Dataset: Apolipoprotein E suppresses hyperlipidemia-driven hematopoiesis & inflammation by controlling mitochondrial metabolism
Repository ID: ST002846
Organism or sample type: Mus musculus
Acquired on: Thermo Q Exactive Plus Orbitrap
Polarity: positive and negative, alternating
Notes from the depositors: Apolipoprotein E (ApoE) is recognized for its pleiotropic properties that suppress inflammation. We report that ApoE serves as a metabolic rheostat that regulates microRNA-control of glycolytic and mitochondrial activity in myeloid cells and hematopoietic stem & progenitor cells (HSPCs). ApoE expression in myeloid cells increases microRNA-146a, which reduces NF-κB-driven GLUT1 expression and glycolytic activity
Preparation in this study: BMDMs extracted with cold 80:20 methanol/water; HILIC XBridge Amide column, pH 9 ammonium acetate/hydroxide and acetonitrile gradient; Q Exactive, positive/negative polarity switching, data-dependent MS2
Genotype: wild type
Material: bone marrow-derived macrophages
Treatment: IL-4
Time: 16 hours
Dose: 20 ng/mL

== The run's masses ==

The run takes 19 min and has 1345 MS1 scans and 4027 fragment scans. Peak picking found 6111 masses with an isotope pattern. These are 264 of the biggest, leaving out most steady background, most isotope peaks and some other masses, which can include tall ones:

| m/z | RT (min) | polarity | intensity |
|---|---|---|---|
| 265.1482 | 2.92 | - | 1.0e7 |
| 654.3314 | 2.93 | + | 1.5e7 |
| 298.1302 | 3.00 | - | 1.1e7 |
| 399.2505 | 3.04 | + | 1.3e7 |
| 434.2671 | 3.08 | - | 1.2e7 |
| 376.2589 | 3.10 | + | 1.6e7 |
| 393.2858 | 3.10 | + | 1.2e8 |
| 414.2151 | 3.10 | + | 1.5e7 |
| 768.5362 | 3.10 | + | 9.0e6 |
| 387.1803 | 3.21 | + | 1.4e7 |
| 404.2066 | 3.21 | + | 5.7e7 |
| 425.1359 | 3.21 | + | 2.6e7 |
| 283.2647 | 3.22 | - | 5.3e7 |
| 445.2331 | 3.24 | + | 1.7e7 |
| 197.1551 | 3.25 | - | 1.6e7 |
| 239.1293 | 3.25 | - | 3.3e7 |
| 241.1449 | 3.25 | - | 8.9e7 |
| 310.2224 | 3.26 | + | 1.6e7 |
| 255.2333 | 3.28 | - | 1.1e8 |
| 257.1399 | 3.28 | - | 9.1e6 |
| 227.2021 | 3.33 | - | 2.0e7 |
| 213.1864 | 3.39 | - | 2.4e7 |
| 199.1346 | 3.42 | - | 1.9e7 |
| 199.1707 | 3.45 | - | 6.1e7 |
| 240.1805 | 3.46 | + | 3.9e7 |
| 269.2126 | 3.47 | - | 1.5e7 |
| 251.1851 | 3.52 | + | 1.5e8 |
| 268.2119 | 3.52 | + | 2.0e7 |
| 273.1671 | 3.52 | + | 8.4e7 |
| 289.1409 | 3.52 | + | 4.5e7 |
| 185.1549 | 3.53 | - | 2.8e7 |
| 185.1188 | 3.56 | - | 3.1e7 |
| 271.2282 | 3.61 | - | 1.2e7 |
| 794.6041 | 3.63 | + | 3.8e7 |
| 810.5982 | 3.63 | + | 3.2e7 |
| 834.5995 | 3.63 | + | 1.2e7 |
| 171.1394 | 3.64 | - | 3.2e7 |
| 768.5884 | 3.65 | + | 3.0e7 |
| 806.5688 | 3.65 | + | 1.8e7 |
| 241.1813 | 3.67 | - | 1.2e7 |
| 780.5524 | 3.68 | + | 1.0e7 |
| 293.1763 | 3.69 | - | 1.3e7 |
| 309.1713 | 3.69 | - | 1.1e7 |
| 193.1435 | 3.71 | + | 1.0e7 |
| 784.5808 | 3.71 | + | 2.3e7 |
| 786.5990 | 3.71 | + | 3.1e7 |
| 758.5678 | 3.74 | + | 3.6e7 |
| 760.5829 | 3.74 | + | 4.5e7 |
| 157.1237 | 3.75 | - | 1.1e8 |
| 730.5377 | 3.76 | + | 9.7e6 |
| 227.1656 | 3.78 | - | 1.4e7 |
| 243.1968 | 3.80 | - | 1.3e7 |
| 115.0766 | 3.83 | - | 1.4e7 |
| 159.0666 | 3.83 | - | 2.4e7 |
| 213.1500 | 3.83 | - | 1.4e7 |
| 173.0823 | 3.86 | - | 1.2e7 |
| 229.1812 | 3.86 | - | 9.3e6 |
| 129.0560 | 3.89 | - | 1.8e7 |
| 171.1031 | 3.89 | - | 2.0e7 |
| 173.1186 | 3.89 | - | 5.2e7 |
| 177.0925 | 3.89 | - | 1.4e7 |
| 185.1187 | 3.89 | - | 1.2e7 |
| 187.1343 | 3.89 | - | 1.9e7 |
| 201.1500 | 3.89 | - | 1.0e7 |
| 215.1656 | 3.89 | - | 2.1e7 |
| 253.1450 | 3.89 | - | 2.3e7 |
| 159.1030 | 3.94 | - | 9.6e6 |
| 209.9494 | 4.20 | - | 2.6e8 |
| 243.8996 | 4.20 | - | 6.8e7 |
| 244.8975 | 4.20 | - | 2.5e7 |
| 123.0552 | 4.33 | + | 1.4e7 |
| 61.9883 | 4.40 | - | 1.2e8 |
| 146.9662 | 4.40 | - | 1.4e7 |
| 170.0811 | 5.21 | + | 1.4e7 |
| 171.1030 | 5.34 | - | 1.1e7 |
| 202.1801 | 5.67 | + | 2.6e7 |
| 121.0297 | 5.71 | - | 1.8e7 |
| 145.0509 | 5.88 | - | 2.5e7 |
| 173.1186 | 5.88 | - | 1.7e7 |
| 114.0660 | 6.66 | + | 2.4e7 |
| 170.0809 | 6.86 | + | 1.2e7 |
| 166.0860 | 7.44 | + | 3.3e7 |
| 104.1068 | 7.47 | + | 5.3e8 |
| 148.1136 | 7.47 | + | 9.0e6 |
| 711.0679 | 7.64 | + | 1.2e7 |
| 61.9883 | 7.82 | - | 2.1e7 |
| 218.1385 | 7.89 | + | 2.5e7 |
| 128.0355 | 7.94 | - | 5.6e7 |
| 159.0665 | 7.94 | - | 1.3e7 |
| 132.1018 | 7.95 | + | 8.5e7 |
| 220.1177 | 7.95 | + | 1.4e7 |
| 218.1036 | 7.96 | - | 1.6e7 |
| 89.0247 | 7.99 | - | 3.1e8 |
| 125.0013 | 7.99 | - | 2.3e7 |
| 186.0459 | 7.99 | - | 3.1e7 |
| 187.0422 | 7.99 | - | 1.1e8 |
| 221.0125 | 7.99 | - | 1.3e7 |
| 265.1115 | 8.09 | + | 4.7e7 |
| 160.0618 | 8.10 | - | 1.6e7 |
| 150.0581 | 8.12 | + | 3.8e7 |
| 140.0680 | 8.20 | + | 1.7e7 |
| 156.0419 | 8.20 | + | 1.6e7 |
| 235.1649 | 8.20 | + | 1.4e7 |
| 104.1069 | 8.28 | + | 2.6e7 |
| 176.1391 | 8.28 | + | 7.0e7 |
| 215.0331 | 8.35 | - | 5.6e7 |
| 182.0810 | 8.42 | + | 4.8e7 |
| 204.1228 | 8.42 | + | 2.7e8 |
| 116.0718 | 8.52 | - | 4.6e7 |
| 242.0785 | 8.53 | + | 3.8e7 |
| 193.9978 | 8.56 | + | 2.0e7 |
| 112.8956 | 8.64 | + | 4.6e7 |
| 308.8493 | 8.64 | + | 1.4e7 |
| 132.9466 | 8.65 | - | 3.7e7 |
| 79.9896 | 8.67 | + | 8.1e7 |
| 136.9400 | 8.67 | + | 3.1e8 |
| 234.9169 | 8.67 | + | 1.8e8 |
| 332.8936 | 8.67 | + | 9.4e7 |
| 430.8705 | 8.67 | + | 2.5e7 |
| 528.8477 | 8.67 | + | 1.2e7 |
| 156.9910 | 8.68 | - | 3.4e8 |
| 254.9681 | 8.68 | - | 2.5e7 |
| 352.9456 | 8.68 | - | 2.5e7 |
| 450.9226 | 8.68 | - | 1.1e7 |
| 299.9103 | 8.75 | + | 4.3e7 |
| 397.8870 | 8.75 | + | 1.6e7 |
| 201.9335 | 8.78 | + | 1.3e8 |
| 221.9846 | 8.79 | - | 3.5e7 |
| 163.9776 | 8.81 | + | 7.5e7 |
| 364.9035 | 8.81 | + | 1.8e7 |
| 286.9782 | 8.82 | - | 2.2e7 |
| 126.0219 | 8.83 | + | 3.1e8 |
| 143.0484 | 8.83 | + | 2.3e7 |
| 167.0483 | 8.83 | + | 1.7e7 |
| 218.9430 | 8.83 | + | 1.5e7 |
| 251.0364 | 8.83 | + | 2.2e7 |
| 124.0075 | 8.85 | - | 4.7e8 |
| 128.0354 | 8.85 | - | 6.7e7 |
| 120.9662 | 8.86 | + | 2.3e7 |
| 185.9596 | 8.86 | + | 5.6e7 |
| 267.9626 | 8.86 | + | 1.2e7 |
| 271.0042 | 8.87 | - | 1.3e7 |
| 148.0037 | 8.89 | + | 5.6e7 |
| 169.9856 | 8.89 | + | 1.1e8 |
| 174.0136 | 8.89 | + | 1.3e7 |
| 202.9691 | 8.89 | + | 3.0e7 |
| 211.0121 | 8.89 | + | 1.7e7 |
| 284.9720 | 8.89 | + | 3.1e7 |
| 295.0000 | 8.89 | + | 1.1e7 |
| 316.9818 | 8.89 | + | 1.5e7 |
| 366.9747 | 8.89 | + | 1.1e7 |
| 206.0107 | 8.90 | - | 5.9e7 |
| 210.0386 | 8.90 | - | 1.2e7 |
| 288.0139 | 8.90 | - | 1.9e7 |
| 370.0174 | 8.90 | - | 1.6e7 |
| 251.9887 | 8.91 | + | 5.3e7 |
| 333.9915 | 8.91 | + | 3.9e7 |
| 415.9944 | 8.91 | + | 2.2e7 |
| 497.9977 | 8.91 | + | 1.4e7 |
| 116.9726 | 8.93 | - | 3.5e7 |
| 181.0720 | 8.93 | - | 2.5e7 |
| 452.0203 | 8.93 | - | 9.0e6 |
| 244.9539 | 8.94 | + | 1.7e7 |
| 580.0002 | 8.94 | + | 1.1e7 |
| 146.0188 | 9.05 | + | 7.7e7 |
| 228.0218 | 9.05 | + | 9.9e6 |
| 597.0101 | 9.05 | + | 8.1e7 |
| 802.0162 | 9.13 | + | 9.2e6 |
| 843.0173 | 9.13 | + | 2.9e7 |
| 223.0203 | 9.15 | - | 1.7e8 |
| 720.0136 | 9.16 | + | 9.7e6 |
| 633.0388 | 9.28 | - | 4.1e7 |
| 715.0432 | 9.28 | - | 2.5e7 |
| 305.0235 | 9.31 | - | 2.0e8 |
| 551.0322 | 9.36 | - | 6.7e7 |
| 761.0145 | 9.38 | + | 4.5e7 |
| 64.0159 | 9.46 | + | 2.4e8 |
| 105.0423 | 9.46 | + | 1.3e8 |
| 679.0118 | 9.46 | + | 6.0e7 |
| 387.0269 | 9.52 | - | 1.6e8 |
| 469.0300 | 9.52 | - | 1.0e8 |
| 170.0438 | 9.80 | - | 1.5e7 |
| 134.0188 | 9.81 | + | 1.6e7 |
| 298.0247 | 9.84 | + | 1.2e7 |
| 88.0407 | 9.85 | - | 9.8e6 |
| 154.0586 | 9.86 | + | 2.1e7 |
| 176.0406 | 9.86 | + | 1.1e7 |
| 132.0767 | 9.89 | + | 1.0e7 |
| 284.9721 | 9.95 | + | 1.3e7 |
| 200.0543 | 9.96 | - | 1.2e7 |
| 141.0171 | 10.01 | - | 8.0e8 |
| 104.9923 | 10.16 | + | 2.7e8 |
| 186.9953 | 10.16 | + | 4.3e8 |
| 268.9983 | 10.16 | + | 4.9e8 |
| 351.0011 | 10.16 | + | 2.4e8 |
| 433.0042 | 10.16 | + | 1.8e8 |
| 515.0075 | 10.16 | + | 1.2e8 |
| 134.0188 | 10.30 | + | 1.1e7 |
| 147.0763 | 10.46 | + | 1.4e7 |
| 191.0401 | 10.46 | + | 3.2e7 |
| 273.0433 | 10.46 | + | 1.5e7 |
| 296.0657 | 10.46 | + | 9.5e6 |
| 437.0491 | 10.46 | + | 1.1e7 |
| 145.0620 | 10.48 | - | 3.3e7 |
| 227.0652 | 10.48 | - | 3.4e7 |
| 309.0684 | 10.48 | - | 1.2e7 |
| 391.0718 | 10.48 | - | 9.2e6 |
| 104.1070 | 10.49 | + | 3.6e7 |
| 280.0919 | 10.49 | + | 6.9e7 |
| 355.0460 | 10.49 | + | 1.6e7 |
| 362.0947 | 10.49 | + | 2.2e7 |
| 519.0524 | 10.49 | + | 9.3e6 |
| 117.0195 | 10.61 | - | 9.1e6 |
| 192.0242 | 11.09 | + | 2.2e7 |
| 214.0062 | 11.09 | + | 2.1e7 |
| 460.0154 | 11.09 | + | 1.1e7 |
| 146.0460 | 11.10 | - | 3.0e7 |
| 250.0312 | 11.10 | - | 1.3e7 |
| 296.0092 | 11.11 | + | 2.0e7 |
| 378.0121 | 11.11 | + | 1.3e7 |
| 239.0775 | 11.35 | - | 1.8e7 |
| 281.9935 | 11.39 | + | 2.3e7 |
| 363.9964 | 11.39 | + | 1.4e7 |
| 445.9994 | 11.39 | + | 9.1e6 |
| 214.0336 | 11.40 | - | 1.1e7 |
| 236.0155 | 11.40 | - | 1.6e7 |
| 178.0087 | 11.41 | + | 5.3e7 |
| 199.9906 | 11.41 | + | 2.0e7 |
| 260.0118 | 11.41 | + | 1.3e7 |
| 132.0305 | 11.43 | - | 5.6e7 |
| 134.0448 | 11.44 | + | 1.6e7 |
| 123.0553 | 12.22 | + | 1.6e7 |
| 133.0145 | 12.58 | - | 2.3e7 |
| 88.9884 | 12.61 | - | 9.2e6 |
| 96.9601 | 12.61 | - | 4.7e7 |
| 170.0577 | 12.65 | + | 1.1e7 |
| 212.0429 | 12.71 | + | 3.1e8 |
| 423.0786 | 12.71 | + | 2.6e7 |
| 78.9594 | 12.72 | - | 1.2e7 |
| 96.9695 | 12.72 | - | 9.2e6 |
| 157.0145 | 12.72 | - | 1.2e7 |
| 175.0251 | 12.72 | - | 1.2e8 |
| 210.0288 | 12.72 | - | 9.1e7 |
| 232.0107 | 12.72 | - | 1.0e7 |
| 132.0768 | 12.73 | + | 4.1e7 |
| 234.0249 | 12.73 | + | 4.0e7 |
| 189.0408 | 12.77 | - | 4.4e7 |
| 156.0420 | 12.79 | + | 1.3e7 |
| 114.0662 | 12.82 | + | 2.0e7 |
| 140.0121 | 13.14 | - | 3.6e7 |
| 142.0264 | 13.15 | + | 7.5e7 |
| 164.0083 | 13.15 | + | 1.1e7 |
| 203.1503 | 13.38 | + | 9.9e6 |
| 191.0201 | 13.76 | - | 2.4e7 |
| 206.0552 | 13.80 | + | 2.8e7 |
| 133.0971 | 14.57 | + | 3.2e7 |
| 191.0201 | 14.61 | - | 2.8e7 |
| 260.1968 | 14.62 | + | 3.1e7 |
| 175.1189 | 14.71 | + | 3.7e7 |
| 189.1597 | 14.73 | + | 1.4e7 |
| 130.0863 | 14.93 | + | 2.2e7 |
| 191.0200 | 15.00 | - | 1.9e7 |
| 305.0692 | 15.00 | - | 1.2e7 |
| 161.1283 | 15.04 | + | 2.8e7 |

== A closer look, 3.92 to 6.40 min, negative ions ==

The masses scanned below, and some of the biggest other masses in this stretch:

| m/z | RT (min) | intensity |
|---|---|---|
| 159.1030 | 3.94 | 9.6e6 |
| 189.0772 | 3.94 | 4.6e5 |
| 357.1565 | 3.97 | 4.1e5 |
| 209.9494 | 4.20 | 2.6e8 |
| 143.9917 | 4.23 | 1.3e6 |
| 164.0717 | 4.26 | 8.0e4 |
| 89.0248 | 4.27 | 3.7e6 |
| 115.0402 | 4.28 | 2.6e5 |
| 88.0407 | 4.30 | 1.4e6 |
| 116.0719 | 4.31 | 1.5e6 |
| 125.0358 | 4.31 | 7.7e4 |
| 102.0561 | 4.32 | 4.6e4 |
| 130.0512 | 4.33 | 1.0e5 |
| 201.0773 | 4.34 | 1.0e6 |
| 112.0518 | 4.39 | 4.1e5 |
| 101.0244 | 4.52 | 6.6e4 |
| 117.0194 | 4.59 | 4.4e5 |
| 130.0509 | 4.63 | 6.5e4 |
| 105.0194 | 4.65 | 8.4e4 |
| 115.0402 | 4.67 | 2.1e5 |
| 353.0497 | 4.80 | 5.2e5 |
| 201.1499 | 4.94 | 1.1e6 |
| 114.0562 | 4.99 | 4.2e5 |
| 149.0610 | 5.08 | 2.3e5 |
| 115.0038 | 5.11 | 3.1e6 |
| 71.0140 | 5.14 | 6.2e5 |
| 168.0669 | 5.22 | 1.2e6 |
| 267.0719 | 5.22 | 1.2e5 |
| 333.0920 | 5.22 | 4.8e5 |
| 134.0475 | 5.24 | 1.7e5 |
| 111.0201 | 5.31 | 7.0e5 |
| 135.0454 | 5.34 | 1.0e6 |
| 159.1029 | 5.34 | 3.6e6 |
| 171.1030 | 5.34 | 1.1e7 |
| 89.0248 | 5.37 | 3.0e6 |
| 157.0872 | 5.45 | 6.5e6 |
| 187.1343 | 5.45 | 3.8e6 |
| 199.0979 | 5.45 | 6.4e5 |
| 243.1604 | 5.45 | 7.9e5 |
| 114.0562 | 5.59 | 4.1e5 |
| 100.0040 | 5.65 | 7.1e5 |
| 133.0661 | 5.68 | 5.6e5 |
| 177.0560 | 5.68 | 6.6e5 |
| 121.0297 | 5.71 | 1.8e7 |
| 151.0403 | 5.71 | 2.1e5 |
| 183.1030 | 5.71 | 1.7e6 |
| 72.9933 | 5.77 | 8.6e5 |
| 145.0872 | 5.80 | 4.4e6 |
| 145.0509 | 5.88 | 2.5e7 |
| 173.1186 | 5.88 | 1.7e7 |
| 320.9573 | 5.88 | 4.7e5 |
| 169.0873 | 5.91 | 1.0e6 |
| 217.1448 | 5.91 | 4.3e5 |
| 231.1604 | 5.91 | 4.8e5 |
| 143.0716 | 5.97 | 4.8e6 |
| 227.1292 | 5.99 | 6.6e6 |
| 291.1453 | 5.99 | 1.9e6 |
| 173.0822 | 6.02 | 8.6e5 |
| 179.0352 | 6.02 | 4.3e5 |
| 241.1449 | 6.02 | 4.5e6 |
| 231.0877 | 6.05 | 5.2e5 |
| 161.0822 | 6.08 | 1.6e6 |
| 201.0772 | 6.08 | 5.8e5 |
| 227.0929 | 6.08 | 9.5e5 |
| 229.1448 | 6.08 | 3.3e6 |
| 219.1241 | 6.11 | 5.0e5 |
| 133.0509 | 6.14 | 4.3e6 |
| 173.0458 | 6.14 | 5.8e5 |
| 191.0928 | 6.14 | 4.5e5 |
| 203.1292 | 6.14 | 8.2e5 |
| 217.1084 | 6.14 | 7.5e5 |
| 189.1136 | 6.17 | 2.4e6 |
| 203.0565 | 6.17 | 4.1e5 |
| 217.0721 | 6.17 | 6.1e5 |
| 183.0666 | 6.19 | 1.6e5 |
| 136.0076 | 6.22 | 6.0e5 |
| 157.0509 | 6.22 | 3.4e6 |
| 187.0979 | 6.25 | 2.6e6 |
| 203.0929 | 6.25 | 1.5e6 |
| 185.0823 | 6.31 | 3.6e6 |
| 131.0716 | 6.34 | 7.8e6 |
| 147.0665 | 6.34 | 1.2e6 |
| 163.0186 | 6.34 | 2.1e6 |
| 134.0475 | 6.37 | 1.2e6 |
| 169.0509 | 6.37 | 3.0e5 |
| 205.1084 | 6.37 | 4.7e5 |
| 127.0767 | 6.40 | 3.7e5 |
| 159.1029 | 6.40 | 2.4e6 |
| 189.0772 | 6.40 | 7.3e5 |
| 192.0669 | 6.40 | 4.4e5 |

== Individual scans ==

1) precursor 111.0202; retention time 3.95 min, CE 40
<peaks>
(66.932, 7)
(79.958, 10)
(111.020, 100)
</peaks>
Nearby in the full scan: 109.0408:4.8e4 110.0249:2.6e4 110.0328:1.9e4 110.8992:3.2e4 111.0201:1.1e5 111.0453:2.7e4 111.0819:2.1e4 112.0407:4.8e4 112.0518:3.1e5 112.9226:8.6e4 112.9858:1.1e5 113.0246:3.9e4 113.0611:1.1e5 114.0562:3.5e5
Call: Reads as inorganic or metal-containing ion.

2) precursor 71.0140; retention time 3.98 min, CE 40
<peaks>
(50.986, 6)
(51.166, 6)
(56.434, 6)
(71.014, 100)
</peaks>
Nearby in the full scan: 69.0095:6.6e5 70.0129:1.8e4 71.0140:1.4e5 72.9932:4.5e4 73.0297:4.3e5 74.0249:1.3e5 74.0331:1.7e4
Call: Composition C3H3O2-; not identified further. A better scan would help confirm this.

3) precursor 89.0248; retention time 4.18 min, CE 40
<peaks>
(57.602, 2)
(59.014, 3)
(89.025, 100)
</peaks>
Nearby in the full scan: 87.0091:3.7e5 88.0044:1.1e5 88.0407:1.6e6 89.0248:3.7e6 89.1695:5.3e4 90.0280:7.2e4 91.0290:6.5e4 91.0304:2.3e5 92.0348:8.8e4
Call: Ion C3H5O3-, likely [M-H]- of C3H6O3; structure open. A better scan would help confirm this.
Peak assignments:
59.014 C2H3O2- (CH2O lost)
89.025 C3H5O3- (precursor)
Possible structures for C3H6O3 [M-H]- (probability):
3-hydroxypropionic acid, O=C(O)CCO 26%
Methoxyacetic acid, COCC(=O)O 7%
Lactic acid, CC(O)C(=O)O 7%
Dihydroxyacetone, O=C(CO)CO 6%
3-(hydroxymethyl)oxiran-2-ol, OCC1OC1O 3%
not listed 51%

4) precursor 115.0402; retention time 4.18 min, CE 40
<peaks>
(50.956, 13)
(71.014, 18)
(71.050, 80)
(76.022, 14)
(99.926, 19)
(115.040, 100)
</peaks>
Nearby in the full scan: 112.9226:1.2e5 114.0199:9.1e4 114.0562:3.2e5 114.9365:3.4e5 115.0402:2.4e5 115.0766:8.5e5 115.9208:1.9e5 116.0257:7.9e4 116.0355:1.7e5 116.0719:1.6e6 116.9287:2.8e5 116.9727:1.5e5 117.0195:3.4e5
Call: Composition C5H7O3-; not identified further.
Peak assignments:
71.014 C3H3O2- (C2H4O lost)
71.050 C4H7O- (CO2 lost)
115.040 C5H7O3- (precursor)

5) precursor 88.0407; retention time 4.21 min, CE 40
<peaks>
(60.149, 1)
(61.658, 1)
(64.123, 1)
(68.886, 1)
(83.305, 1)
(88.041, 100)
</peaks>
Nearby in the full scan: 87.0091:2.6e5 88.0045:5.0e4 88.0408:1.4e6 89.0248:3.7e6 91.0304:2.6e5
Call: Tentative composition C3H6NO2-. A better scan would help confirm this.

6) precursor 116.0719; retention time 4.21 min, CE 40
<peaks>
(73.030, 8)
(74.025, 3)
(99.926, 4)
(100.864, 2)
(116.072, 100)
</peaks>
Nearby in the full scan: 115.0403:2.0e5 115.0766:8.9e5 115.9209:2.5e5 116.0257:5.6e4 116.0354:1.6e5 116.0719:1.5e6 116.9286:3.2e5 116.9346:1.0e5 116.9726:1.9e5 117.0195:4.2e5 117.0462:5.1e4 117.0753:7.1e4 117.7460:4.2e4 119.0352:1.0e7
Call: Composition C5H10NO2-; not identified further.
Peak assignments:
73.030 C3H5O2- (C2H5N lost)
74.025 C2H4NO2- (C3H6 lost)
116.072 C5H10NO2- (precursor)

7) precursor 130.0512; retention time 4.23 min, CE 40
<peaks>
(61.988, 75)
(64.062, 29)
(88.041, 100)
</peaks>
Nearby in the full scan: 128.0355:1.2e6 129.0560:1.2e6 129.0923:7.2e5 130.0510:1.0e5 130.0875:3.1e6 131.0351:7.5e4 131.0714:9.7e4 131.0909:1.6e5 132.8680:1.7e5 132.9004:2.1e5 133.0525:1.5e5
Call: Composition C5H8NO3-; not identified further.
Peak assignments:
88.041 C3H6NO2- (C2H2O lost)

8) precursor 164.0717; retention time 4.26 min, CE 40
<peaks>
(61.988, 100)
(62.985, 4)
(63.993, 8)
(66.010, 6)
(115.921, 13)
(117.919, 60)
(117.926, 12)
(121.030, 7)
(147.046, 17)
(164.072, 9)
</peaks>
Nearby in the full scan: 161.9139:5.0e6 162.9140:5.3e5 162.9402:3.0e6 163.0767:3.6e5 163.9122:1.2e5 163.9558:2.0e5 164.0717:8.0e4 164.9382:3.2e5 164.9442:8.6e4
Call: Composition C9H10NO2-; not identified further. Some main peaks are unassigned, so the spectrum may be mixed. The spectrum may be mixed.

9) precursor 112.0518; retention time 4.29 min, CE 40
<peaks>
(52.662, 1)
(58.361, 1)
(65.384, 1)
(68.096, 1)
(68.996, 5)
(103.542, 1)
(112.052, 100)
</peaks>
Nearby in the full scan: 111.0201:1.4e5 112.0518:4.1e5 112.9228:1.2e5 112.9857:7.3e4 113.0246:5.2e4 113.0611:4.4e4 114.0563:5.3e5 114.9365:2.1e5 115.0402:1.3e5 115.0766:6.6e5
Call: Composition C4H6N3O-; not identified further. A better scan would help confirm this.

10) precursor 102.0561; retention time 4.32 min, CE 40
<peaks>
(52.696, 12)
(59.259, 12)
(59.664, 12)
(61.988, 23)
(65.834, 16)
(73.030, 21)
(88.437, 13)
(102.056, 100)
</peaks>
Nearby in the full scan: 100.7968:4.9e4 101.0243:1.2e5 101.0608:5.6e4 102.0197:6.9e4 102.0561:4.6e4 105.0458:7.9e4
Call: Composition C4H8NO2-; not identified further. The spectrum may be mixed.

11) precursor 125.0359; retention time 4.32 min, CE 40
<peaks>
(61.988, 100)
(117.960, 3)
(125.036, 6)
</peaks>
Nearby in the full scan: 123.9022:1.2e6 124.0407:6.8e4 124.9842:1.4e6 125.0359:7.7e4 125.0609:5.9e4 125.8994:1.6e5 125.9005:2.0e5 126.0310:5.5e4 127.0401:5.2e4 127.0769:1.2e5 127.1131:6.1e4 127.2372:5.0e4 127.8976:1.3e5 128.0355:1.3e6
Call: Tentative composition C5H5N2O2-. Some main peaks are unassigned, so the spectrum may be mixed. The spectrum may be mixed.

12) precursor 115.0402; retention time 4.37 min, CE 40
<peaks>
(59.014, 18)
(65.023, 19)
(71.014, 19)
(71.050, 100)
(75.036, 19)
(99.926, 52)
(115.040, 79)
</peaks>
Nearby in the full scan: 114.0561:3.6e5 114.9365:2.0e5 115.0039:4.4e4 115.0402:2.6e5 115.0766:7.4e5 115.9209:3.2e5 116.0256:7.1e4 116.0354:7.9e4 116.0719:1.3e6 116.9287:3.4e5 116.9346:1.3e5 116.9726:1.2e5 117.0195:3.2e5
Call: Composition C5H7O3-; not identified further.
Peak assignments:
59.014 C2H3O2- (C3H4O lost)
71.014 C3H3O2- (C2H4O lost)
71.050 C4H7O- (CO2 lost)
115.040 C5H7O3- (precursor)

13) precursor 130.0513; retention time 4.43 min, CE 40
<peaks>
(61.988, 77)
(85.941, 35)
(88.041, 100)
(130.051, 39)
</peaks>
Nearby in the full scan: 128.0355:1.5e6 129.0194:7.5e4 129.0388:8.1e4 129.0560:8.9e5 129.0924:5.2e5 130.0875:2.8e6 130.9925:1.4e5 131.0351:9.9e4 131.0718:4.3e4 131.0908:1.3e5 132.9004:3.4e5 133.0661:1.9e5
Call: Composition C5H8NO3-; not identified further.
Peak assignments:
88.041 C3H6NO2- (C2H2O lost)
130.051 C5H8NO3- (precursor)

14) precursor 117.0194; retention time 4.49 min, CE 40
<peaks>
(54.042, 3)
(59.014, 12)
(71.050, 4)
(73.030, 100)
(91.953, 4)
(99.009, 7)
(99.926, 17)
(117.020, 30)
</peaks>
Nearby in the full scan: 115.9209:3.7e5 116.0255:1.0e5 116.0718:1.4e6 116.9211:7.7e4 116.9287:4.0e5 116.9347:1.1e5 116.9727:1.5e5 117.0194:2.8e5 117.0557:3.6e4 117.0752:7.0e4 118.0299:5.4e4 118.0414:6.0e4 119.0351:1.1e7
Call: Composition C4H5O4-; not identified further.
Peak assignments:
59.014 C2H3O2- (C2H2O2 lost)
73.030 C3H5O2- (CO2 lost)
99.009 C4H3O3- (H2O lost)
117.020 C4H5O4- (precursor)

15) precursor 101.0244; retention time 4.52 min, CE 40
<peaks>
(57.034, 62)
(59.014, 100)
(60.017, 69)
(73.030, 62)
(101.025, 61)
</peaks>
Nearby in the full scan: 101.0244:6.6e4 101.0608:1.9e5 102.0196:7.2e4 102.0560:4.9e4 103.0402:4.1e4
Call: Composition C4H5O3-; not identified further.
Peak assignments:
57.034 C3H5O- (CO2 lost)
59.014 C2H3O2- (C2H2O lost)
73.030 C3H5O2- (CO lost)
101.025 C4H5O3- (precursor)

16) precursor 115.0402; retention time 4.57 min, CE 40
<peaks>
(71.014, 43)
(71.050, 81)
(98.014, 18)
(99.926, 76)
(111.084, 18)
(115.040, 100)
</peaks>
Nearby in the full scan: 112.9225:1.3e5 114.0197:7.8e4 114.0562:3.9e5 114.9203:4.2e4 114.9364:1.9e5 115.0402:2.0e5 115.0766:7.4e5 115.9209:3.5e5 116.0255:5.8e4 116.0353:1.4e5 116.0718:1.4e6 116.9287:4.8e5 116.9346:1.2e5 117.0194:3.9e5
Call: Composition C5H7O3-; not identified further.
Peak assignments:
71.014 C3H3O2- (C2H4O lost)
71.050 C4H7O- (CO2 lost)
115.040 C5H7O3- (precursor)

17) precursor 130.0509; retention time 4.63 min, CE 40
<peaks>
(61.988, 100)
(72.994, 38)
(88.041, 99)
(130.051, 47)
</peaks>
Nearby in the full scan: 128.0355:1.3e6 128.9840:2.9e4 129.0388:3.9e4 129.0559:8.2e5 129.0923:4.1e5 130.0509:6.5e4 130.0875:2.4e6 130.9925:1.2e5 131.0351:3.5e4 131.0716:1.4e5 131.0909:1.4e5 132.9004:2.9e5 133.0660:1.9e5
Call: Composition C5H8NO3-; not identified further.
Peak assignments:
88.041 C3H6NO2- (C2H2O lost)
130.051 C5H8NO3- (precursor)

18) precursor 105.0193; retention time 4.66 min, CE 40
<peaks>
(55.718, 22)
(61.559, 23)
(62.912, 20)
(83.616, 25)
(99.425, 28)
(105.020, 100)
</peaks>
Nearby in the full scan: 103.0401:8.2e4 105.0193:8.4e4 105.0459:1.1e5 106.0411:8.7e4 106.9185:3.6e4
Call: Composition C3H5O4-; not identified further. A better scan would help confirm this. The spectrum may be mixed.

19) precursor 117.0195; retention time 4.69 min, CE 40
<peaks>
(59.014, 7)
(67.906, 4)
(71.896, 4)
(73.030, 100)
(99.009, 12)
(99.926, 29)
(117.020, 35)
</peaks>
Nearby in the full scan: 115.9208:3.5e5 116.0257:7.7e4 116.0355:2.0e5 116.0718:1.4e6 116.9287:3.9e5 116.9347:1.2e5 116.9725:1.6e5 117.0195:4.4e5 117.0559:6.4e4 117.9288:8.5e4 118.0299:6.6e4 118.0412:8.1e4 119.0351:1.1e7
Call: Composition C4H5O4-; not identified further.
Peak assignments:
59.014 C2H3O2- (C2H2O2 lost)
73.030 C3H5O2- (CO2 lost)
99.009 C4H3O3- (H2O lost)
117.020 C4H5O4- (precursor)

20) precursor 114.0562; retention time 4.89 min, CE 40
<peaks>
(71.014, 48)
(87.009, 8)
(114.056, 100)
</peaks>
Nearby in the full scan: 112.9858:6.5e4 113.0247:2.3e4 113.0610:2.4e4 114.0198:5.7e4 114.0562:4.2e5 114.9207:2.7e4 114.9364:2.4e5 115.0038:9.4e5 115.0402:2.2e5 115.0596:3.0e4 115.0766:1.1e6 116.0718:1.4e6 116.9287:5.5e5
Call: Ion C5H8NO2-, likely [M-H]- of C5H9NO2; structure open.
Peak assignments:
71.014 C3H3O2- (C2H5N lost)
114.056 C5H8NO2- (precursor)
Possible structures for C5H9NO2 [M-H]- (probability):
2-aminocyclobutane-1-carboxylic acid, NC1CCC1C(=O)O 7%
4-methylazetidine-2-carboxylic acid, CC1CC(C(=O)O)N1 4%
not listed 89%

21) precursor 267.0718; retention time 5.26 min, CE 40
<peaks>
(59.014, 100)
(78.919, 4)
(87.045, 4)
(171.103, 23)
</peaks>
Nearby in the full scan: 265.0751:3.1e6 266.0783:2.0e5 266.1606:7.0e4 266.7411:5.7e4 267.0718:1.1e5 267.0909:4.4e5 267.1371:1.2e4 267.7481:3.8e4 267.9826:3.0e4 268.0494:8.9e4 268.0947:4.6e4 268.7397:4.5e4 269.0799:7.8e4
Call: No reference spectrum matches. Candidate ion formulas, none certain: C9H15O9-, score 0.78. Fragments with one fitting formula: 59.014 C2H3O2-. The spectrum may be mixed.

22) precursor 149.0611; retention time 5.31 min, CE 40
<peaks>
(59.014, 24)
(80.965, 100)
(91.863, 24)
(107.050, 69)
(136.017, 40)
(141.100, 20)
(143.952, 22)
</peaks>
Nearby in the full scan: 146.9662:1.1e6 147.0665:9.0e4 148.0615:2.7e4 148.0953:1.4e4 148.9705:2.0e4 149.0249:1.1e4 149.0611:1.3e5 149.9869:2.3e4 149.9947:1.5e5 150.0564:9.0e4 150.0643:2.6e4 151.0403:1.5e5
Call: Ion C9H9O2-, likely [M-H]- of C9H10O2; structure open. Some main peaks are unassigned, so the spectrum may be mixed.

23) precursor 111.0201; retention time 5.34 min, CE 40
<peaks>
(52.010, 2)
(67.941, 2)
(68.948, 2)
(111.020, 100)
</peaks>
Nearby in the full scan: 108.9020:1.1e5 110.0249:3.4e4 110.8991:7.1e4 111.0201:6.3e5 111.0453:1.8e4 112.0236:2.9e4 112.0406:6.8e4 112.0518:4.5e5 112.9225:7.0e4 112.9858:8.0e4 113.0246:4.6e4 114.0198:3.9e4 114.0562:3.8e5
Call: Composition C4H3N2O2-; not identified further.

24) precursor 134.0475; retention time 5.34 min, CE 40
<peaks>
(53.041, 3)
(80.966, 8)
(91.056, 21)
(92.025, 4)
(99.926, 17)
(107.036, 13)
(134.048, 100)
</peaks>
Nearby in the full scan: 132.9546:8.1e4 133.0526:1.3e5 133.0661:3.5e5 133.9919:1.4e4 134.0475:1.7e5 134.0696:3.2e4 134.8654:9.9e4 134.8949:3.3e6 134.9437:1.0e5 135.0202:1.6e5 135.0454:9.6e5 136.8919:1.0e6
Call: Tentative composition C5H4N5-.

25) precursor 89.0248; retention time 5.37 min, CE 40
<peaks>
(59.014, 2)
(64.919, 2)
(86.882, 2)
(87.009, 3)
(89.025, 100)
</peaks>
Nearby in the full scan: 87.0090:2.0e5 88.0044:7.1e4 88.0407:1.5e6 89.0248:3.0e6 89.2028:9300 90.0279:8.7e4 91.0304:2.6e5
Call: Ion C3H5O3-, likely [M-H]- of C3H6O3; structure open.

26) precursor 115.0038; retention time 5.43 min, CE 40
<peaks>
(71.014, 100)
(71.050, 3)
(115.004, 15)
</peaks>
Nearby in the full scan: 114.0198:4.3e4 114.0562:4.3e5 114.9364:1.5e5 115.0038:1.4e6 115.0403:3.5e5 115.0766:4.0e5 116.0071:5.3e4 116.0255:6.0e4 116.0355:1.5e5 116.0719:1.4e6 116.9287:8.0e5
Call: Ion C4H3O4-, likely [M-H]- of C4H4O4; structure open.
Peak assignments:
71.014 C3H3O2- (CO2 lost)
115.004 C4H3O4- (precursor)
Possible structures for C4H4O4 [M-H]- (probability):
Fumaric acid, O=C(O)C=CC(=O)O 20%
3-hydroxy-4-oxobut-2-enoic acid, O=CC(O)=CC(=O)O 5%
not listed 75%

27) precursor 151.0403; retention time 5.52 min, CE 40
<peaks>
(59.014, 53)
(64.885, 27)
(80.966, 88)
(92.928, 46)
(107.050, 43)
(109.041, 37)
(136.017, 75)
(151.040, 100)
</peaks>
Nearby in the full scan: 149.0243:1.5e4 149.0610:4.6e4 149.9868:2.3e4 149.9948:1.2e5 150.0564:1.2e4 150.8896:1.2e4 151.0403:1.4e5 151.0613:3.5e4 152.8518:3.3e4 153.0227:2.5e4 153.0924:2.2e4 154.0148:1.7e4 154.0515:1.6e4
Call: Composition C8H7O3-; not identified further. A better scan would help confirm this.

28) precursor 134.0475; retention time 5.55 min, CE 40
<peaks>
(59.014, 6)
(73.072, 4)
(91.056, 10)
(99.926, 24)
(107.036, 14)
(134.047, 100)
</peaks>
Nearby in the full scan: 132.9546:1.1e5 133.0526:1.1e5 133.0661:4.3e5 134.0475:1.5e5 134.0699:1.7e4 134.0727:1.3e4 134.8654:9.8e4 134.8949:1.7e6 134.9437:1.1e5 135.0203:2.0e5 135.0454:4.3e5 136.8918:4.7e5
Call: Tentative composition C5H4N5-.

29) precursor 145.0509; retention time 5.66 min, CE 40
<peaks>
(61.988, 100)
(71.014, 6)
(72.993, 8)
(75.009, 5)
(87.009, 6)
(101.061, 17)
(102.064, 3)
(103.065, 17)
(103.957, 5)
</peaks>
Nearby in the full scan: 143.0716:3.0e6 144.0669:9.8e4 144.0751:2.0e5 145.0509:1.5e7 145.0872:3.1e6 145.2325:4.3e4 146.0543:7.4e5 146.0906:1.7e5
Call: Composition C6H9O4-; not identified further. Some main peaks are unassigned, so the spectrum may be mixed.

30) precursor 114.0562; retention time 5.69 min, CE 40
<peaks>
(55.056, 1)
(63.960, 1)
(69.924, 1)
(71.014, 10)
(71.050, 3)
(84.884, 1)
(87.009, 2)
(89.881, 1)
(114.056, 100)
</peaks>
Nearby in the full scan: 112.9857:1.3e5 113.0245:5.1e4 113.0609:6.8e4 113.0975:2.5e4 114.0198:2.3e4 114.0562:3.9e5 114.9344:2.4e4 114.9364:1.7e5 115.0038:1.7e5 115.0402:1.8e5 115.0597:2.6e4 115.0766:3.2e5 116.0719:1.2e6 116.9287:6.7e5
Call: Ion C5H8NO2-, likely [M-H]- of C5H9NO2; structure open. A better scan would help confirm this.
Peak assignments:
71.014 C3H3O2- (C2H5N lost)
71.050 C4H7O- (HNCO lost)
114.056 C5H8NO2- (precursor)

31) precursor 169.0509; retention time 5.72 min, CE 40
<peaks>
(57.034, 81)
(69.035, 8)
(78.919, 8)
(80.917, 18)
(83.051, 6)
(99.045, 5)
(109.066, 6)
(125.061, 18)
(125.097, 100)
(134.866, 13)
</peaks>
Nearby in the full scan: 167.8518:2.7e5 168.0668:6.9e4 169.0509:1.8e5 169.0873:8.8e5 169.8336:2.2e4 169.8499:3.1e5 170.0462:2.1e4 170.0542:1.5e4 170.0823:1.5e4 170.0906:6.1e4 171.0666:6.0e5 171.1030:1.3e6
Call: Tentative composition C8H9O4-. The spectrum may be mixed.

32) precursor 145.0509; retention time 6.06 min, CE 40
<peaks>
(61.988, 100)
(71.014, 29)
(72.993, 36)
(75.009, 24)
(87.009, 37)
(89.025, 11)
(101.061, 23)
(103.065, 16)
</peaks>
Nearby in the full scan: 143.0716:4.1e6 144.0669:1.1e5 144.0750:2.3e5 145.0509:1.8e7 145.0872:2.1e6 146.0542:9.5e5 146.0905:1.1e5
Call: Composition C6H9O4-; not identified further.
Peak assignments:
71.014 C3H3O2- (C3H6O2 lost)
72.993 C2HO3- (C4H8O lost)
75.009 C2H3O3- (C4H6O lost)
87.009 C3H3O3- (C3H6O lost)
89.025 C3H5O3- (C3H4O lost)
101.061 C5H9O2- (CO2 lost)

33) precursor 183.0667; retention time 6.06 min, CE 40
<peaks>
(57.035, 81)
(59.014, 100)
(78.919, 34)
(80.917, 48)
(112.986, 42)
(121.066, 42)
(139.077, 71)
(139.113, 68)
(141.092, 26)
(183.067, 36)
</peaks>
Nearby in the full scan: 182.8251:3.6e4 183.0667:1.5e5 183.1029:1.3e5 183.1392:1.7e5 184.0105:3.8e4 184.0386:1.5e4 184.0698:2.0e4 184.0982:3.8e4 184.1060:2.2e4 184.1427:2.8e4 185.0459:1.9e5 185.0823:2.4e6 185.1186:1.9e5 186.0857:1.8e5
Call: Ion C9H11O4-, likely [M-H]- of C9H12O4; structure open. The spectrum may be mixed.
Peak assignments:
57.035 C3H5O-
59.014 C2H3O2-
121.066 C8H9O- (CH2O3 lost)
139.077 C8H11O2- (CO2 lost)
183.067 C9H11O4- (precursor)

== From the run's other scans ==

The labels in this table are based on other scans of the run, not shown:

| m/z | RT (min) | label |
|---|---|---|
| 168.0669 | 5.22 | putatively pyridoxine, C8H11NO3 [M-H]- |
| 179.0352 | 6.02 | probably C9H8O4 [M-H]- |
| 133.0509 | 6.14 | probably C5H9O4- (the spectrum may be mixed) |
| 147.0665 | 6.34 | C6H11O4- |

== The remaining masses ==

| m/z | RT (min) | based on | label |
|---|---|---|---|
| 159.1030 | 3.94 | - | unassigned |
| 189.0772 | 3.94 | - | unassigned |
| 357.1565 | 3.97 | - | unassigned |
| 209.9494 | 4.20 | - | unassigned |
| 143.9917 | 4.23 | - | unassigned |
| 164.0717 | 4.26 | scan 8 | probably C9H10NO2- (the spectrum may be mixed) |
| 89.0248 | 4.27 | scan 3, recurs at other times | probably C3H6O3 [M-H]- (perhaps background, or a peak's tail) |
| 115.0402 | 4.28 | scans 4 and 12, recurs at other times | C5H7O3- (perhaps background, or a peak's tail) |
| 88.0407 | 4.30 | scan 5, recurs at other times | tentatively C3H6NO2- (perhaps background, or a peak's tail) |
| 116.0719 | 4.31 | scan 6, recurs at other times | C5H10NO2- (perhaps background, or a peak's tail) |
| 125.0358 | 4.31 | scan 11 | tentatively C5H5N2O2- (the spectrum may be mixed) |
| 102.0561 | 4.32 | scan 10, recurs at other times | probably C4H8NO2- (the spectrum may be mixed) (perhaps background, or a peak's tail) |
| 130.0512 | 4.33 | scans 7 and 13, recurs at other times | C5H8NO3- (perhaps background, or a peak's tail) |
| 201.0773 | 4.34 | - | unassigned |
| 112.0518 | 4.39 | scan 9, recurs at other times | probably C4H6N3O- (perhaps background, or a peak's tail) |
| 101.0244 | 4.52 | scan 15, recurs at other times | C4H5O3- (perhaps background, or a peak's tail) |
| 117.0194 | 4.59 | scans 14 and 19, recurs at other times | C4H5O4- (perhaps background, or a peak's tail) |
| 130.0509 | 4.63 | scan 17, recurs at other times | C5H8NO3- (perhaps background, or a peak's tail) |
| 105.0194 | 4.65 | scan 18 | probably C3H5O4- (the spectrum may be mixed) |
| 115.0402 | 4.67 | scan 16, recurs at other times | C5H7O3- (perhaps background, or a peak's tail) |
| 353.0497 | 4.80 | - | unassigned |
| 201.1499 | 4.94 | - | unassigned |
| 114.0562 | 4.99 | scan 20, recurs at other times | probably C5H9NO2 [M-H]- (perhaps background, or a peak's tail) |
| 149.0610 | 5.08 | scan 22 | probably C9H10O2 [M-H]- (the spectrum may be mixed) |
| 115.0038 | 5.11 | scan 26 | probably C4H4O4 [M-H]- |
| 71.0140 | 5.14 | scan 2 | probably C3H3O2- |
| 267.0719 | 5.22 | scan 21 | unassigned |
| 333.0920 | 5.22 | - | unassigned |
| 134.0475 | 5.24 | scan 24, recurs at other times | tentatively C5H4N5- (perhaps background, or a peak's tail) |
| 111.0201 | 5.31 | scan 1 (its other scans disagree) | probably an inorganic or metal-containing ion |
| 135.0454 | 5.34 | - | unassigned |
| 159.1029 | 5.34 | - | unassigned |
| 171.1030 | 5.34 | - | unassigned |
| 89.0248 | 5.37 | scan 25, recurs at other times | probably C3H6O3 [M-H]- (perhaps background, or a peak's tail) |
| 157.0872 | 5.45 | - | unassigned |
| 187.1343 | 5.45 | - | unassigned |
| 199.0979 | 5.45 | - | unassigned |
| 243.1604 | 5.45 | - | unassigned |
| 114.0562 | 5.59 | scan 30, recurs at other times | probably C5H9NO2 [M-H]- (perhaps background, or a peak's tail) |
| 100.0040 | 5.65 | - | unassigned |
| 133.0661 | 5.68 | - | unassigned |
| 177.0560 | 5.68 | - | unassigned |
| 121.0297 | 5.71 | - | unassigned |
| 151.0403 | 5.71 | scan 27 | probably C8H7O3- |
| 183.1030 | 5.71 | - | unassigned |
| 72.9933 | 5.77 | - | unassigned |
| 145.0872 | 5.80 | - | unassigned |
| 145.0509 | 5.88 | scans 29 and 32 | probably C6H9O4- (the spectrum may be mixed) |
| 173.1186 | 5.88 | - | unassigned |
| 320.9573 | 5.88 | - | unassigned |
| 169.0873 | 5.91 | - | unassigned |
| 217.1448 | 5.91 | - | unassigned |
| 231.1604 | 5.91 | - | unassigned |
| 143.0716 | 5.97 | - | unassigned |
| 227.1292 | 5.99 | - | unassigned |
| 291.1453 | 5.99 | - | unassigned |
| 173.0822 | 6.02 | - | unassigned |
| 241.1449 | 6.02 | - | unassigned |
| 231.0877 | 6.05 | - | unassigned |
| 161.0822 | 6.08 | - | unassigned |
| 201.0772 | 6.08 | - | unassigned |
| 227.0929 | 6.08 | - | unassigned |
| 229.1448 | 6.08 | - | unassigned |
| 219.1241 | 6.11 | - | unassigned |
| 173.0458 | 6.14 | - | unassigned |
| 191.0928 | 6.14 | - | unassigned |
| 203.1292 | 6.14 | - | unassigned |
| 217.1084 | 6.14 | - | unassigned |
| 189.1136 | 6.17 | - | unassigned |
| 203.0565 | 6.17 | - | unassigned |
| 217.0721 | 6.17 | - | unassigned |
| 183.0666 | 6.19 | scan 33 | probably C9H12O4 [M-H]- (the spectrum may be mixed) |
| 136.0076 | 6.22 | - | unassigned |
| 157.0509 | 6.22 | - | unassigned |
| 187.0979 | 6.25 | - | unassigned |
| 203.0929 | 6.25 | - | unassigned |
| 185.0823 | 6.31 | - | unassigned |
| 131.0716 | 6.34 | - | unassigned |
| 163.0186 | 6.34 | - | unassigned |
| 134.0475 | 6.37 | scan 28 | tentatively C5H4N5- |
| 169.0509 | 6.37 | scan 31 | tentatively C8H9O4- (the spectrum may be mixed) |
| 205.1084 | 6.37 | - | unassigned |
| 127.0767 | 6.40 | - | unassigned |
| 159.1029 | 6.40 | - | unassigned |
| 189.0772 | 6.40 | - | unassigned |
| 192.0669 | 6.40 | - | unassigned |